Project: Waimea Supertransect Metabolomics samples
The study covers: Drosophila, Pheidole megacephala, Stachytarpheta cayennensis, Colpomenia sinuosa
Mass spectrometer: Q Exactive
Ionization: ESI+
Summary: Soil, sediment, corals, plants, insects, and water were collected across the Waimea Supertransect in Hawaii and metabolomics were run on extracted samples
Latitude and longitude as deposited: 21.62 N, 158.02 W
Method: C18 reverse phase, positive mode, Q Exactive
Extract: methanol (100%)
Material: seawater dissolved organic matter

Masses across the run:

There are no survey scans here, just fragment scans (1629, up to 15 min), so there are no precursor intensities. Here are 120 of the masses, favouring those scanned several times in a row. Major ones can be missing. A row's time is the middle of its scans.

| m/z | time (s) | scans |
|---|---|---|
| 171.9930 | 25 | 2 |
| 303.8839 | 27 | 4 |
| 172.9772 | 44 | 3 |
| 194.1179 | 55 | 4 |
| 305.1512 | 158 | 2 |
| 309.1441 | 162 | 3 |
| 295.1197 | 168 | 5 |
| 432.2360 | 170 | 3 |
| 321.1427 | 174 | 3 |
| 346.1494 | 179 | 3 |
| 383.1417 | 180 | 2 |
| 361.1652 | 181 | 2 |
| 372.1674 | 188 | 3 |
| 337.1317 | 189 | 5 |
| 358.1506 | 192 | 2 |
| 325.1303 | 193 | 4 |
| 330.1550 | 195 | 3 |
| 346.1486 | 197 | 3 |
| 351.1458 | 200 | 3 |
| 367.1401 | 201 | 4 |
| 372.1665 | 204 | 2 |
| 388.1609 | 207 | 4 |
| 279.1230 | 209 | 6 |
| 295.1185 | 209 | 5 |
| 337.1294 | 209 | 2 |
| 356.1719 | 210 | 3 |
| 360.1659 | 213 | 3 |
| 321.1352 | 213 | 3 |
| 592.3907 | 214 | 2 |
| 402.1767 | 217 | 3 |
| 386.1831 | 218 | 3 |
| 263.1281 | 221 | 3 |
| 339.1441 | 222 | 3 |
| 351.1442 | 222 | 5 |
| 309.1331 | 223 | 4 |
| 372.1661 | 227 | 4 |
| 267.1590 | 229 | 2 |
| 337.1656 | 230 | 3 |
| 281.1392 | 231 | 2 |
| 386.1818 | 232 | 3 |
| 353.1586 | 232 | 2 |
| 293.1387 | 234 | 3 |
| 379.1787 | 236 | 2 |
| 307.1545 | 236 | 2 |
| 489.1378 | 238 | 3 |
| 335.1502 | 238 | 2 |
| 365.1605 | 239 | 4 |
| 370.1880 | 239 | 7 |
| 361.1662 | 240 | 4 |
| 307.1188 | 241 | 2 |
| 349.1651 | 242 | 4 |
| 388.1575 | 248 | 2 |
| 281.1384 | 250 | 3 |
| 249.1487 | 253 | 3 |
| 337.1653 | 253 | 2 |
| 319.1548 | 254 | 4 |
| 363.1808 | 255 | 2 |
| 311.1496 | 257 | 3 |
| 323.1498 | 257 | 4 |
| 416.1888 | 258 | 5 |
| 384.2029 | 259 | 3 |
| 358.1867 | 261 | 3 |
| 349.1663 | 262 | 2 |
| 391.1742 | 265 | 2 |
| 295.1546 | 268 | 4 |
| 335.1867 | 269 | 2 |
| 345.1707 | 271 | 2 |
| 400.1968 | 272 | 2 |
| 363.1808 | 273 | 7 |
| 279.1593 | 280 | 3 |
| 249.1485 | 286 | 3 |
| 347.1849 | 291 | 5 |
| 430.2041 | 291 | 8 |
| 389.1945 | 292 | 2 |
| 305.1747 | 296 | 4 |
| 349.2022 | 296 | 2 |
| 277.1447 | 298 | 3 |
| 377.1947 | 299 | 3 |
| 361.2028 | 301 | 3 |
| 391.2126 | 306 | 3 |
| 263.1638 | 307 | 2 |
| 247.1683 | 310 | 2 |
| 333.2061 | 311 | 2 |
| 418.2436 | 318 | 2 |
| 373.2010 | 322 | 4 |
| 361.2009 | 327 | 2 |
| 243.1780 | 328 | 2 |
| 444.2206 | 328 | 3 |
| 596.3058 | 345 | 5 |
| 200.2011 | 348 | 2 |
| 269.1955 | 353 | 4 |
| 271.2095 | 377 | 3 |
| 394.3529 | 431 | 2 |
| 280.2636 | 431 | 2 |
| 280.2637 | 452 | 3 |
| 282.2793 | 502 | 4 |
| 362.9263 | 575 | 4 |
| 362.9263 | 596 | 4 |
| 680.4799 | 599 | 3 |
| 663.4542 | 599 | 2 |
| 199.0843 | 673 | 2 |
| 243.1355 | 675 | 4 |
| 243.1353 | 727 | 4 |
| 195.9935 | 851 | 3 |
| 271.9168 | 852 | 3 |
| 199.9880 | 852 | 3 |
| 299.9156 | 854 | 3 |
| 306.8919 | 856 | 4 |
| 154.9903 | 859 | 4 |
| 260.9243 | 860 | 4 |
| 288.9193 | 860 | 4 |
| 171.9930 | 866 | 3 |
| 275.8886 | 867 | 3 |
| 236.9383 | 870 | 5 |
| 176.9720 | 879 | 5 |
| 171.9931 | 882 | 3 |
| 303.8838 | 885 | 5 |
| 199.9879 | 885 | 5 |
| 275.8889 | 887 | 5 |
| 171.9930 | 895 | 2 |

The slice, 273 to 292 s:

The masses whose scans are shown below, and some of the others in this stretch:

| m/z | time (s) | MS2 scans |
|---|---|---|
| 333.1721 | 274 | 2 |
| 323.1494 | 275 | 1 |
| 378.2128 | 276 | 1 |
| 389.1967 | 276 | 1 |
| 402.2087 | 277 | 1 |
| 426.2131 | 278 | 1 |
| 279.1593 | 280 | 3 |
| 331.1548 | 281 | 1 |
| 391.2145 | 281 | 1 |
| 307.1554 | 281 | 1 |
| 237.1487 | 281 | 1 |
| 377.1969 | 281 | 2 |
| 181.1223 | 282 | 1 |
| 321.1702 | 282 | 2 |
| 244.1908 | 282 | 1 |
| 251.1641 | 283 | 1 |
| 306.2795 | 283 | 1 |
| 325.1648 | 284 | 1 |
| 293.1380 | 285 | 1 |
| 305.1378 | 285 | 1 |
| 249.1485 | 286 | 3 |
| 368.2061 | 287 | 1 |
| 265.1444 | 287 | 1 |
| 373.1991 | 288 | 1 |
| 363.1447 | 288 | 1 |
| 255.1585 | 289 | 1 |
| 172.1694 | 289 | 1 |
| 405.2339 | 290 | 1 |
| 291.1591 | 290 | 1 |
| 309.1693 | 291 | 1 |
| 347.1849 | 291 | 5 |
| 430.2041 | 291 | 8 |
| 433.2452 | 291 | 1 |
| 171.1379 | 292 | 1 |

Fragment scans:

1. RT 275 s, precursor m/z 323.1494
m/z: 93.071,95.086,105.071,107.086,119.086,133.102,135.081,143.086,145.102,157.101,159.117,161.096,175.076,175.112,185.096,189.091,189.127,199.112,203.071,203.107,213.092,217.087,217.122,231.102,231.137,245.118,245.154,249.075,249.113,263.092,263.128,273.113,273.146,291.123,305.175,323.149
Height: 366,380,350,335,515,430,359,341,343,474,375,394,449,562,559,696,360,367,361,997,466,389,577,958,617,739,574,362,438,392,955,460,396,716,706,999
Ion C17H23O6+, likely [M+H]+ of C17H22O6; structure open. Confidence 0.83.
Assigned peaks:
  323.149 C17H23O6+ (precursor)
  291.123 C16H19O5+ (CH4O lost)
  273.113 C16H17O4+
  263.128 C15H19O4+ (C2H4O2 lost)
  263.092 C14H15O5+ (C3H8O lost)
  249.113 C14H17O4+ (C3H6O2 lost)
  245.154 C16H21O2+ (CH2O4 lost)
  245.118 C15H17O3+ (C2H6O3 lost)
  231.102 C14H15O3+ (C3H8O3 lost)
  217.122 C14H17O2+ (C3H6O4 lost)
  217.087 C13H13O3+ (C4H10O3 lost)
  213.092 C14H13O2+
  203.107 C13H15O2+ (C4H8O4 lost)
  203.071 C12H11O3+ (C5H12O3 lost)
  199.112 C14H15O+ (C3H8O5 lost)
  189.127 C13H17O+ (C4H6O5 lost)
  189.091 C12H13O2+ (C5H10O4 lost)
  185.096 C13H13O+ (C4H10O5 lost)
  175.112 C12H15O+ (C5H8O5 lost)
  175.076 C11H11O2+ (C6H12O4 lost)
  161.096 C11H13O+ (C6H10O5 lost)
  159.117 C12H15+ (C5H8O6 lost)
  157.101 C12H13+ (C5H10O6 lost)
  145.102 C11H13+ (C6H10O6 lost)
  143.086 C11H11+ (C6H12O6 lost)
  135.081 C9H11O+ (C8H12O5 lost)
  133.102 C10H13+ (C7H10O6 lost)
  119.086 C9H11+
  107.086 C8H11+
  105.071 C8H9+
  95.086 C7H11+
  93.071 C7H9+

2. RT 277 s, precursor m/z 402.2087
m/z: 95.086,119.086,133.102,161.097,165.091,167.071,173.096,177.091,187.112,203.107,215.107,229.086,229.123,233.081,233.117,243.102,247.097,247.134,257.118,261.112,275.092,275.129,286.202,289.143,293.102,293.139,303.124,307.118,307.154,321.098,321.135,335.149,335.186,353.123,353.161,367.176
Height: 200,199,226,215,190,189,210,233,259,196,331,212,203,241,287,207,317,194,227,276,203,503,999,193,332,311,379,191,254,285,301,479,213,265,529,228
Fragments with one fitting formula: 133.102 C10H13+, 119.086 C9H11+, 95.086 C7H11+. No formula scored well. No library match.

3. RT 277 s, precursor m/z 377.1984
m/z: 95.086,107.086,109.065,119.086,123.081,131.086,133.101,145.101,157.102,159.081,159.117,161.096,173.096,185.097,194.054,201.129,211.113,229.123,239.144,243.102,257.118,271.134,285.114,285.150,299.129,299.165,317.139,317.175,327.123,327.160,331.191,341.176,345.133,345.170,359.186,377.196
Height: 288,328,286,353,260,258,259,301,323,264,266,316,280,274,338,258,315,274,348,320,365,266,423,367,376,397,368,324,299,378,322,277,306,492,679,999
Ion C21H29O6+, likely [M+H]+ of C21H28O6; structure open. Confidence 0.81.
Assigned peaks:
  377.196 C21H29O6+ (precursor)
  359.186 C21H27O5+ (H2O lost)
  345.170 C20H25O5+ (CH4O lost)
  341.176 C21H25O4+ (2 H2O lost)
  331.191 C20H27O4+ (CH2O2 lost)
  327.160 C20H23O4+
  317.175 C19H25O4+ (C2H4O2 lost)
  317.139 C18H21O5+ (C3H8O lost)
  299.165 C19H23O3+ (C2H6O3 lost)
  299.129 C18H19O4+
  285.150 C18H21O3+ (C3H8O3 lost)
  271.134 C17H19O3+ (C4H10O3 lost)
  257.118 C16H17O3+ (C5H12O3 lost)
  243.102 C15H15O3+ (C6H14O3 lost)
  239.144 C17H19O+ (C4H10O5 lost)
  229.123 C15H17O2+ (C6H12O4 lost)
  211.113 C15H15O+ (C6H14O5 lost)
  201.129 C14H17O+ (C7H12O5 lost)
  185.097 C13H13O+ (C8H16O5 lost)
  173.096 C12H13O+
  161.096 C11H13O+
  159.117 C12H15+
  159.081 C11H11O+
  157.102 C12H13+
  145.101 C11H13+
  133.101 C10H13+
  131.086 C10H11+
  123.081 C8H11O+
  119.086 C9H11+
  109.065 C7H9O+
  107.086 C8H11+
  95.086 C7H11+

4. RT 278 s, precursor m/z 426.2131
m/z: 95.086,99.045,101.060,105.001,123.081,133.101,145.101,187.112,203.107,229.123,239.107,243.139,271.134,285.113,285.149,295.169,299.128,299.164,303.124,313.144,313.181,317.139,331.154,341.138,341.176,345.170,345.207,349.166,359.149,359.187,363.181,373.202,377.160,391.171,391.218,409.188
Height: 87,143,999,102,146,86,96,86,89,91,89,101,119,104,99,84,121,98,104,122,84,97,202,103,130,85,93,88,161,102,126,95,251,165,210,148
Ion C21H32NO8+, likely [M+NH4]+ of C21H28O8; structure open. Confidence 0.94.
Assigned peaks:
  409.188 C21H29O8+ (NH3 lost)
  377.160 C20H25O7+
  363.181 C20H27O6+ (CH5NO2 lost)
  359.149 C20H23O6+
  349.166 C19H25O6+ (C2H7NO2 lost)
  345.170 C20H25O5+
  331.154 C19H23O5+
  317.139 C18H21O5+
  313.181 C20H25O3+
  313.144 C19H21O4+
  299.128 C18H19O4+
  295.169 C20H23O2+
  285.149 C18H21O3+
  243.139 C16H19O2+ (C5H13NO6 lost)
  229.123 C15H17O2+ (C6H15NO6 lost)
  203.107 C13H15O2+
  187.112 C13H15O+
  145.101 C11H13+
  133.101 C10H13+
  123.081 C8H11O+
  101.060 C5H9O2+
  99.045 C5H7O2+
  95.086 C7H11+

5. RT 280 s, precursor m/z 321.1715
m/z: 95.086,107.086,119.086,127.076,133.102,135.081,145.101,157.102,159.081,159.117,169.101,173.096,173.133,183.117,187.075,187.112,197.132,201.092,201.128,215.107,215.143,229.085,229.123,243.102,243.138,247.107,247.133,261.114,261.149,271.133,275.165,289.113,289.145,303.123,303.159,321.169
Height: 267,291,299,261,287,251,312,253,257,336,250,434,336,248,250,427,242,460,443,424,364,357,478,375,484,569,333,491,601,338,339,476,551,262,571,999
Ion C18H25O5+, likely [M+H]+ of C18H24O5; structure open. Confidence 0.83.
Assigned peaks:
  321.169 C18H25O5+ (precursor)
  303.159 C18H23O4+ (H2O lost)
  289.145 C17H21O4+ (CH4O lost)
  275.165 C17H23O3+ (CH2O2 lost)
  271.133 C17H19O3+
  261.149 C16H21O3+ (C2H4O2 lost)
  261.114 C15H17O4+ (C3H8O lost)
  247.133 C15H19O3+ (C3H6O2 lost)
  243.138 C16H19O2+ (C2H6O3 lost)
  243.102 C15H15O3+
  229.123 C15H17O2+ (C3H8O3 lost)
  215.107 C14H15O2+ (C4H10O3 lost)
  201.128 C14H17O+ (C4H8O4 lost)
  201.092 C13H13O2+ (C5H12O3 lost)
  187.112 C13H15O+ (C5H10O4 lost)
  187.075 C12H11O2+ (C6H14O3 lost)
  183.117 C14H15+ (C4H10O5 lost)
  173.133 C13H17+ (C5H8O5 lost)
  173.096 C12H13O+ (C6H12O4 lost)
  169.101 C13H13+ (C5H12O5 lost)
  159.117 C12H15+ (C6H10O5 lost)
  159.081 C11H11O+ (C7H14O4 lost)
  157.102 C12H13+ (C6H12O5 lost)
  145.101 C11H13+ (C7H12O5 lost)
  135.081 C9H11O+ (C9H14O4 lost)
  133.102 C10H13+ (C8H12O5 lost)
  127.076 C7H11O2+ (C11H14O3 lost)
  119.086 C9H11+
  107.086 C8H11+
  95.086 C7H11+

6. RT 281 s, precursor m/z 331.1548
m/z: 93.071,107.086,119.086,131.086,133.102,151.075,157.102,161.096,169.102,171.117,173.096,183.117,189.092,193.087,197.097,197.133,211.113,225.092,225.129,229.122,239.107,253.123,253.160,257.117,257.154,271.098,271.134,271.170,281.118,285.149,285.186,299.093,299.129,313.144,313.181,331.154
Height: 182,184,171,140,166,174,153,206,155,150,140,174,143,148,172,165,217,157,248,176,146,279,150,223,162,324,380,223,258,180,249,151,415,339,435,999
Composition C19H23O5+; not identified further. Confidence 0.99.
Ranked candidates:
  Gibberellin A4&A7, C=C1CC23CC1CCC2C12C=CC(O)C(C)(C(=O)O1)C2C3C(=O)O as [M+H]+ 0.06
  COC(=O)C1C2C3(CCC(O)C2(C)C(=O)O3)C2CCC3CC12CC3=O as [M+H-H2O]+ 0.04
  COC(=O)C1C2C(=CC=CC2(C)C(=O)O)C2CCC3CC21CC3=O as [M+H]+ 0.04
  something else 0.86
Assigned peaks:
  331.154 C19H23O5+ (precursor)
  313.144 C19H21O4+ (H2O lost)
  299.129 C18H19O4+ (CH4O lost)
  285.149 C18H21O3+ (CH2O2 lost)
  281.118 C18H17O3+
  271.134 C17H19O3+ (C2H4O2 lost)
  271.098 C16H15O4+ (C3H8O lost)
  257.154 C17H21O2+ (C2H2O3 lost)
  257.117 C16H17O3+ (C3H6O2 lost)
  253.160 C18H21O+ (CH2O4 lost)
  253.123 C17H17O2+ (C2H6O3 lost)
  239.107 C16H15O2+ (C3H8O3 lost)
  229.122 C15H17O2+ (C4H6O3 lost)
  225.129 C16H17O+ (C3H6O4 lost)
  225.092 C15H13O2+ (C4H10O3 lost)
  211.113 C15H15O+ (C4H8O4 lost)
  197.133 C15H17+ (C4H6O5 lost)
  197.097 C14H13O+ (C5H10O4 lost)
  193.087 C11H13O3+ (C8H10O2 lost)
  189.092 C12H13O2+ (C7H10O3 lost)
  183.117 C14H15+ (C5H8O5 lost)
  173.096 C12H13O+ (C7H10O4 lost)
  171.117 C13H15+ (C6H8O5 lost)
  169.102 C13H13+ (C6H10O5 lost)
  161.096 C11H13O+ (C8H10O4 lost)
  157.102 C12H13+ (C7H10O5 lost)
  151.075 C9H11O2+ (C10H12O3 lost)
  133.102 C10H13+ (C9H10O5 lost)
  131.086 C10H11+
  119.086 C9H11+
  107.086 C8H11+
  93.071 C7H9+

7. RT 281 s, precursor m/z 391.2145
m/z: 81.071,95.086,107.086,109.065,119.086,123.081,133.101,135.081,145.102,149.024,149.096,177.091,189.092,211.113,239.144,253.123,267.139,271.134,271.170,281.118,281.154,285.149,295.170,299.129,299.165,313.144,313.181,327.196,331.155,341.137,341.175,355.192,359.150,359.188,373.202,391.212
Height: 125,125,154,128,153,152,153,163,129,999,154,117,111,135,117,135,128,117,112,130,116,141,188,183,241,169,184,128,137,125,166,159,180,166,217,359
Neutral losses: CH4O to 359.188. Fragments with one fitting formula: 145.102 C11H13+, 133.101 C10H13+, 123.081 C8H11O+, 119.086 C9H11+, 109.065 C7H9O+, 107.086 C8H11+, 95.086 C7H11+, 81.071 C6H9+. No formula scored well. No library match.

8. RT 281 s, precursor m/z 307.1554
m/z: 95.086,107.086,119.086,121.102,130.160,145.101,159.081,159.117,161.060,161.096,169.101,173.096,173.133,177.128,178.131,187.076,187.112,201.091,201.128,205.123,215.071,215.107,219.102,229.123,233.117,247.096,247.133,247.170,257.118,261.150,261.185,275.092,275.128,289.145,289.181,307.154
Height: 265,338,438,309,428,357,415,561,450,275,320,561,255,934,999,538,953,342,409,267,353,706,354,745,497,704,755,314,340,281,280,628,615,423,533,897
Composition C17H23O5+; not identified further. Confidence 1.00.
Assigned peaks:
  307.154 C17H23O5+ (precursor)
  289.145 C17H21O4+ (H2O lost)
  275.128 C16H19O4+ (CH4O lost)
  261.150 C16H21O3+ (CH2O2 lost)
  257.118 C16H17O3+
  247.133 C15H19O3+ (C2H4O2 lost)
  233.117 C14H17O3+ (C3H6O2 lost)
  229.123 C15H17O2+ (C2H6O3 lost)
  219.102 C13H15O3+ (C4H8O2 lost)
  215.107 C14H15O2+ (C3H8O3 lost)
  205.123 C13H17O2+ (C4H6O3 lost)
  201.128 C14H17O+ (C3H6O4 lost)
  201.091 C13H13O2+ (C4H10O3 lost)
  187.112 C13H15O+ (C4H8O4 lost)
  187.076 C12H11O2+ (C5H12O3 lost)
  177.128 C12H17O+ (C5H6O4 lost)
  173.133 C13H17+ (C4H6O5 lost)
  173.096 C12H13O+ (C5H10O4 lost)
  169.101 C13H13+ (C4H10O5 lost)
  161.096 C11H13O+ (C6H10O4 lost)
  161.060 C10H9O2+ (C7H14O3 lost)
  159.117 C12H15+ (C5H8O5 lost)
  159.081 C11H11O+ (C6H12O4 lost)
  145.101 C11H13+ (C6H10O5 lost)
  121.102 C9H13+ (C8H10O5 lost)
  119.086 C9H11+ (C8H12O5 lost)
  107.086 C8H11+
  95.086 C7H11+

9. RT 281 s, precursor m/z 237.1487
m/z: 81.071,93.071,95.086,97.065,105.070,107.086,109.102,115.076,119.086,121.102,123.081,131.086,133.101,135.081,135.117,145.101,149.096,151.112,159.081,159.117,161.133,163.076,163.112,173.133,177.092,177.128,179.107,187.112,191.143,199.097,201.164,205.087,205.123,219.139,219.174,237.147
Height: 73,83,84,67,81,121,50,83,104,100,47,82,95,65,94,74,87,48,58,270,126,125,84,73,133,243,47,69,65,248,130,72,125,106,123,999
Neutral losses: H2O to 219.139, CH4O to 205.123, C2H4O2 to 177.128, CH2O2 + H2O to 173.133. Fragments with one fitting formula: 173.133 C13H17+, 161.133 C12H17+, 159.117 C12H15+, 145.101 C11H13+, 135.117 C10H15+, 133.101 C10H13+, 131.086 C10H11+, 121.102 C9H13+, 119.086 C9H11+, 109.102 C8H13+, 107.086 C8H11+, 105.070 C8H9+, 95.086 C7H11+, 93.071 C7H9+, 81.071 C6H9+. No formula scored well. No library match.

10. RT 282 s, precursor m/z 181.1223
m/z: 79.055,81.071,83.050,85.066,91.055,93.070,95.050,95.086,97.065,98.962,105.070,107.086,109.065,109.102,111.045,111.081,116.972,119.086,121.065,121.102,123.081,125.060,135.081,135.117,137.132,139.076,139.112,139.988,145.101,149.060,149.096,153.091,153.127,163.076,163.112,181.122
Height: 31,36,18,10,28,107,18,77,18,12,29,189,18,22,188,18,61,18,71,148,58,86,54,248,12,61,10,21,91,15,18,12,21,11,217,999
Ion C11H17O2+, likely [M+H]+ of C11H16O2; structure open. Confidence 0.83.
Assigned peaks:
  181.122 C11H17O2+ (precursor)
  163.112 C11H15O+ (H2O lost)
  153.127 C10H17O+ (CO lost)
  153.091 C9H13O2+ (C2H4 lost)
  149.096 C10H13O+ (CH4O lost)
  145.101 C11H13+ (2 H2O lost)
  139.112 C9H15O+ (C2H2O lost)
  139.076 C8H11O2+ (C3H6 lost)
  137.132 C10H17+ (CO2 lost)
  135.117 C10H15+ (CH2O2 lost)
  135.081 C9H11O+ (C2H6O lost)
  125.060 C7H9O2+ (C4H8 lost)
  123.081 C8H11O+ (C3H6O lost)
  121.102 C9H13+ (C2H4O2 lost)
  121.065 C8H9O+ (C3H8O lost)
  119.086 C9H11+ (C2H6O2 lost)
  111.081 C7H11O+ (C4H6O lost)
  111.045 C6H7O2+ (C5H10 lost)
  109.102 C8H13+ (C3H4O2 lost)
  109.065 C7H9O+ (C4H8O lost)
  107.086 C8H11+ (C3H6O2 lost)
  105.070 C8H9+ (C3H8O2 lost)
  97.065 C6H9O+ (C5H8O lost)
  95.086 C7H11+ (C4H6O2 lost)
  95.050 C6H7O+ (C5H10O lost)
  93.070 C7H9+ (C4H8O2 lost)
  91.055 C7H7+ (C4H10O2 lost)
  85.066 C5H9O+ (C6H8O lost)
  83.050 C5H7O+ (C6H10O lost)
  81.071 C6H9+ (C5H8O2 lost)
  79.055 C6H7+ (C5H10O2 lost)

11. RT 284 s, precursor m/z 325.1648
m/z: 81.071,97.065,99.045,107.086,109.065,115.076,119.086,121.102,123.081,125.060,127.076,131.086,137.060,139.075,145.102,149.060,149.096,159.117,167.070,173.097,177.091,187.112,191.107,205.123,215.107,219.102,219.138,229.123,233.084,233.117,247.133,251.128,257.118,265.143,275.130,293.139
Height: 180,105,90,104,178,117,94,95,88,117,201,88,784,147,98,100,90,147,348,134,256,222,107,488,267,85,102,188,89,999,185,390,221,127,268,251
Ion C17H25O6+, likely [M+H]+ of C17H24O6; structure open. Confidence 0.86.
Assigned peaks:
  293.139 C16H21O5+ (CH4O lost)
  275.130 C16H19O4+
  265.143 C15H21O4+ (C2H4O2 lost)
  257.118 C16H17O3+
  251.128 C14H19O4+ (C3H6O2 lost)
  247.133 C15H19O3+ (C2H6O3 lost)
  233.117 C14H17O3+ (C3H8O3 lost)
  229.123 C15H17O2+
  219.138 C14H19O2+ (C3H6O4 lost)
  219.102 C13H15O3+ (C4H10O3 lost)
  215.107 C14H15O2+
  205.123 C13H17O2+ (C4H8O4 lost)
  191.107 C12H15O2+ (C5H10O4 lost)
  187.112 C13H15O+ (C4H10O5 lost)
  177.091 C11H13O2+ (C6H12O4 lost)
  173.097 C12H13O+ (C5H12O5 lost)
  167.070 C9H11O3+ (C8H14O3 lost)
  159.117 C12H15+ (C5H10O6 lost)
  149.096 C10H13O+ (C7H12O5 lost)
  149.060 C9H9O2+ (C8H16O4 lost)
  145.102 C11H13+ (C6H12O6 lost)
  139.075 C8H11O2+ (C9H14O4 lost)
  137.060 C8H9O2+ (C9H16O4 lost)
  131.086 C10H11+ (C7H14O6 lost)
  127.076 C7H11O2+ (C10H14O4 lost)
  125.060 C7H9O2+
  123.081 C8H11O+
  121.102 C9H13+
  119.086 C9H11+
  115.076 C6H11O2+
  109.065 C7H9O+
  107.086 C8H11+
  99.045 C5H7O2+
  97.065 C6H9O+
  81.071 C6H9+

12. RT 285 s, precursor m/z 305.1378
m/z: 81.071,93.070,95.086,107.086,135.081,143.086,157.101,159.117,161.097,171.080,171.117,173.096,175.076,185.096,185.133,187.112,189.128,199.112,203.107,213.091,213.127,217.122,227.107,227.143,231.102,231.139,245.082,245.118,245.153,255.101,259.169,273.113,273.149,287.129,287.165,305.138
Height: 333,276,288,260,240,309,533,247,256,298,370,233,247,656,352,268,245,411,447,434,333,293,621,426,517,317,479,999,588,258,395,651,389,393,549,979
Composition C17H21O5+; not identified further. Confidence 0.99.
Assigned peaks:
  305.138 C17H21O5+ (precursor)
  287.129 C17H19O4+ (H2O lost)
  273.113 C16H17O4+ (CH4O lost)
  255.101 C16H15O3+
  245.118 C15H17O3+ (C2H4O2 lost)
  245.082 C14H13O4+ (C3H8O lost)
  231.139 C15H19O2+ (C2H2O3 lost)
  231.102 C14H15O3+ (C3H6O2 lost)
  227.143 C16H19O+ (CH2O4 lost)
  227.107 C15H15O2+ (C2H6O3 lost)
  213.127 C15H17O+ (C2H4O4 lost)
  213.091 C14H13O2+ (C3H8O3 lost)
  203.107 C13H15O2+ (C4H6O3 lost)
  199.112 C14H15O+ (C3H6O4 lost)
  189.128 C13H17O+ (C4H4O4 lost)
  187.112 C13H15O+ (C4H6O4 lost)
  185.133 C14H17+ (C3H4O5 lost)
  185.096 C13H13O+ (C4H8O4 lost)
  175.076 C11H11O2+ (C6H10O3 lost)
  173.096 C12H13O+ (C5H8O4 lost)
  171.117 C13H15+ (C4H6O5 lost)
  171.080 C12H11O+ (C5H10O4 lost)
  161.097 C11H13O+ (C6H8O4 lost)
  159.117 C12H15+ (C5H6O5 lost)
  157.101 C12H13+ (C5H8O5 lost)
  143.086 C11H11+ (C6H10O5 lost)
  135.081 C9H11O+ (C8H10O4 lost)
  107.086 C8H11+ (C9H10O5 lost)
  95.086 C7H11+
  93.070 C7H9+
  81.071 C6H9+

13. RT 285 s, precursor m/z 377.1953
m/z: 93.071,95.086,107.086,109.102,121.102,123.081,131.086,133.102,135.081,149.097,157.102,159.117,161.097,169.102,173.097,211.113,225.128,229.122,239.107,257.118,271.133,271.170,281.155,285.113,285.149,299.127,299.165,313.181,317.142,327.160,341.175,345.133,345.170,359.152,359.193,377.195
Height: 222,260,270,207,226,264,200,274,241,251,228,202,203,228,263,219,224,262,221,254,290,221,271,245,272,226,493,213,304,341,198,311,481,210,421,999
Ion C21H29O6+, likely [M+H]+ of C21H28O6; structure open. Confidence 0.83.
Assigned peaks:
  377.195 C21H29O6+ (precursor)
  345.170 C20H25O5+ (CH4O lost)
  341.175 C21H25O4+ (2 H2O lost)
  327.160 C20H23O4+
  317.142 C18H21O5+ (C3H8O lost)
  313.181 C20H25O3+ (CH2O2 + H2O lost)
  299.165 C19H23O3+ (C2H6O3 lost)
  299.127 C18H19O4+
  285.149 C18H21O3+ (C3H8O3 lost)
  281.155 C19H21O2+
  271.170 C18H23O2+ (C3H6O4 lost)
  271.133 C17H19O3+ (C4H10O3 lost)
  257.118 C16H17O3+ (C5H12O3 lost)
  225.128 C16H17O+ (C5H12O5 lost)
  211.113 C15H15O+ (C6H14O5 lost)
  173.097 C12H13O+
  169.102 C13H13+
  161.097 C11H13O+
  159.117 C12H15+
  157.102 C12H13+
  149.097 C10H13O+
  135.081 C9H11O+
  133.102 C10H13+
  131.086 C10H11+
  123.081 C8H11O+
  121.102 C9H13+
  109.102 C8H13+
  107.086 C8H11+
  95.086 C7H11+
  93.071 C7H9+

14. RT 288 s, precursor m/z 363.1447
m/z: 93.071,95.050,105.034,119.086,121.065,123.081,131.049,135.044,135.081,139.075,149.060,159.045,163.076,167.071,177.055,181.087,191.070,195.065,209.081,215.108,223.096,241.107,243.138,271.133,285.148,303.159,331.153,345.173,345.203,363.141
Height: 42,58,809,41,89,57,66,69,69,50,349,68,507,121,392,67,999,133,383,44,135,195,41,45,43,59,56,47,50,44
Ion C19H23O7+, likely [M+H]+ of C19H22O7; structure open. Confidence 0.89.
Assigned peaks:
  285.148 C18H21O3+ (CH2O4 lost)
  271.133 C17H19O3+ (C2H4O4 lost)
  243.138 C16H19O2+ (C3H4O5 lost)
  223.096 C12H15O4+ (C7H8O3 lost)
  215.108 C14H15O2+ (C5H8O5 lost)
  209.081 C11H13O4+ (C8H10O3 lost)
  195.065 C10H11O4+ (C9H12O3 lost)
  191.070 C11H11O3+ (C8H12O4 lost)
  181.087 C10H13O3+ (C9H10O4 lost)
  177.055 C10H9O3+ (C9H14O4 lost)
  167.071 C9H11O3+ (C10H12O4 lost)
  163.076 C10H11O2+
  159.045 C10H7O2+
  149.060 C9H9O2+
  139.075 C8H11O2+
  135.081 C9H11O+
  135.044 C8H7O2+
  131.049 C9H7O+
  123.081 C8H11O+
  121.065 C8H9O+
  119.086 C9H11+
  105.034 C7H5O+
  95.050 C6H7O+
  93.071 C7H9+

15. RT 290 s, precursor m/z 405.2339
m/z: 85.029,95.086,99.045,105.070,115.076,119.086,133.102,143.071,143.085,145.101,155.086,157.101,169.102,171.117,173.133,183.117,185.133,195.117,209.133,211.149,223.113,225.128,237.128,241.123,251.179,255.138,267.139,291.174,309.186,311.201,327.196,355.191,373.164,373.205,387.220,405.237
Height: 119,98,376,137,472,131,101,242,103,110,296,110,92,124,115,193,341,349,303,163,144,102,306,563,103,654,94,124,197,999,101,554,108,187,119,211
Fragments with one fitting formula: 173.133 C13H17+, 171.117 C13H15+, 169.102 C13H13+, 157.101 C12H13+, 155.086 C12H11+, 145.101 C11H13+, 143.085 C11H11+, 133.102 C10H13+, 119.086 C9H11+, 105.070 C8H9+, 99.045 C5H7O2+, 95.086 C7H11+, 85.029 C4H5O2+. No formula scored well. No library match.

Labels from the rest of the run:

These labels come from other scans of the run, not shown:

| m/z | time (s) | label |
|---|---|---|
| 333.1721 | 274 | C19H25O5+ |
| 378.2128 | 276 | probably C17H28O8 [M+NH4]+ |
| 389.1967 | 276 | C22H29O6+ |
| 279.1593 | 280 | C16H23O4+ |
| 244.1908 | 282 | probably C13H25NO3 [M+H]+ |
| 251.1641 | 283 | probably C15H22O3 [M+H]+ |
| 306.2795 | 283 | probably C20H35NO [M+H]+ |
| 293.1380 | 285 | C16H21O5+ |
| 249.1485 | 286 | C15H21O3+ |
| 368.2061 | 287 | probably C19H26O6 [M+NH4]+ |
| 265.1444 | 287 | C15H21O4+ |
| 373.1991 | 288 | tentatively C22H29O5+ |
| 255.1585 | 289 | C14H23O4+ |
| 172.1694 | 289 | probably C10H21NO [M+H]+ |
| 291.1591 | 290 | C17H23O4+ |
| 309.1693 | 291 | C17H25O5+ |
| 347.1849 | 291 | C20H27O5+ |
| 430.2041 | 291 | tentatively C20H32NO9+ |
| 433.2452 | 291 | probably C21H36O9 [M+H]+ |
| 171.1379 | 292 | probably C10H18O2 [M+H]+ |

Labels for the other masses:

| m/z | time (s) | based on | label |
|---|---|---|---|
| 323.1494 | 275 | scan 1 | probably C17H22O6 [M+H]+ |
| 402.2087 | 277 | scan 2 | unknown |
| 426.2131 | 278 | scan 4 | probably C21H28O8 [M+NH4]+ |
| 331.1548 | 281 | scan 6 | C19H23O5+ |
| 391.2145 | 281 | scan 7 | unknown |
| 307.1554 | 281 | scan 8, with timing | probably [M+H-H2O]+ of the molecule that gives 325.1648 (C17H24O6) |
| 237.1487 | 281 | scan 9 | unknown |
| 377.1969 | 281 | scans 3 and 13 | probably C21H28O6 [M+H]+ |
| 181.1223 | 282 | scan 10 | probably C11H16O2 [M+H]+ |
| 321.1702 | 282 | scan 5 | probably C18H24O5 [M+H]+ |
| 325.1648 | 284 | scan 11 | probably C17H24O6 [M+H]+ |
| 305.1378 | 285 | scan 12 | C17H21O5+ |
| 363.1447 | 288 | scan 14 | probably C19H22O7 [M+H]+ |
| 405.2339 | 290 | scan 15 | unknown |

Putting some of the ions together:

- At 284 s, 2 masses probably come from one molecule, C17H24O6: 325.1648 [M+H]+ and 307.1554 [M+H-H2O]+.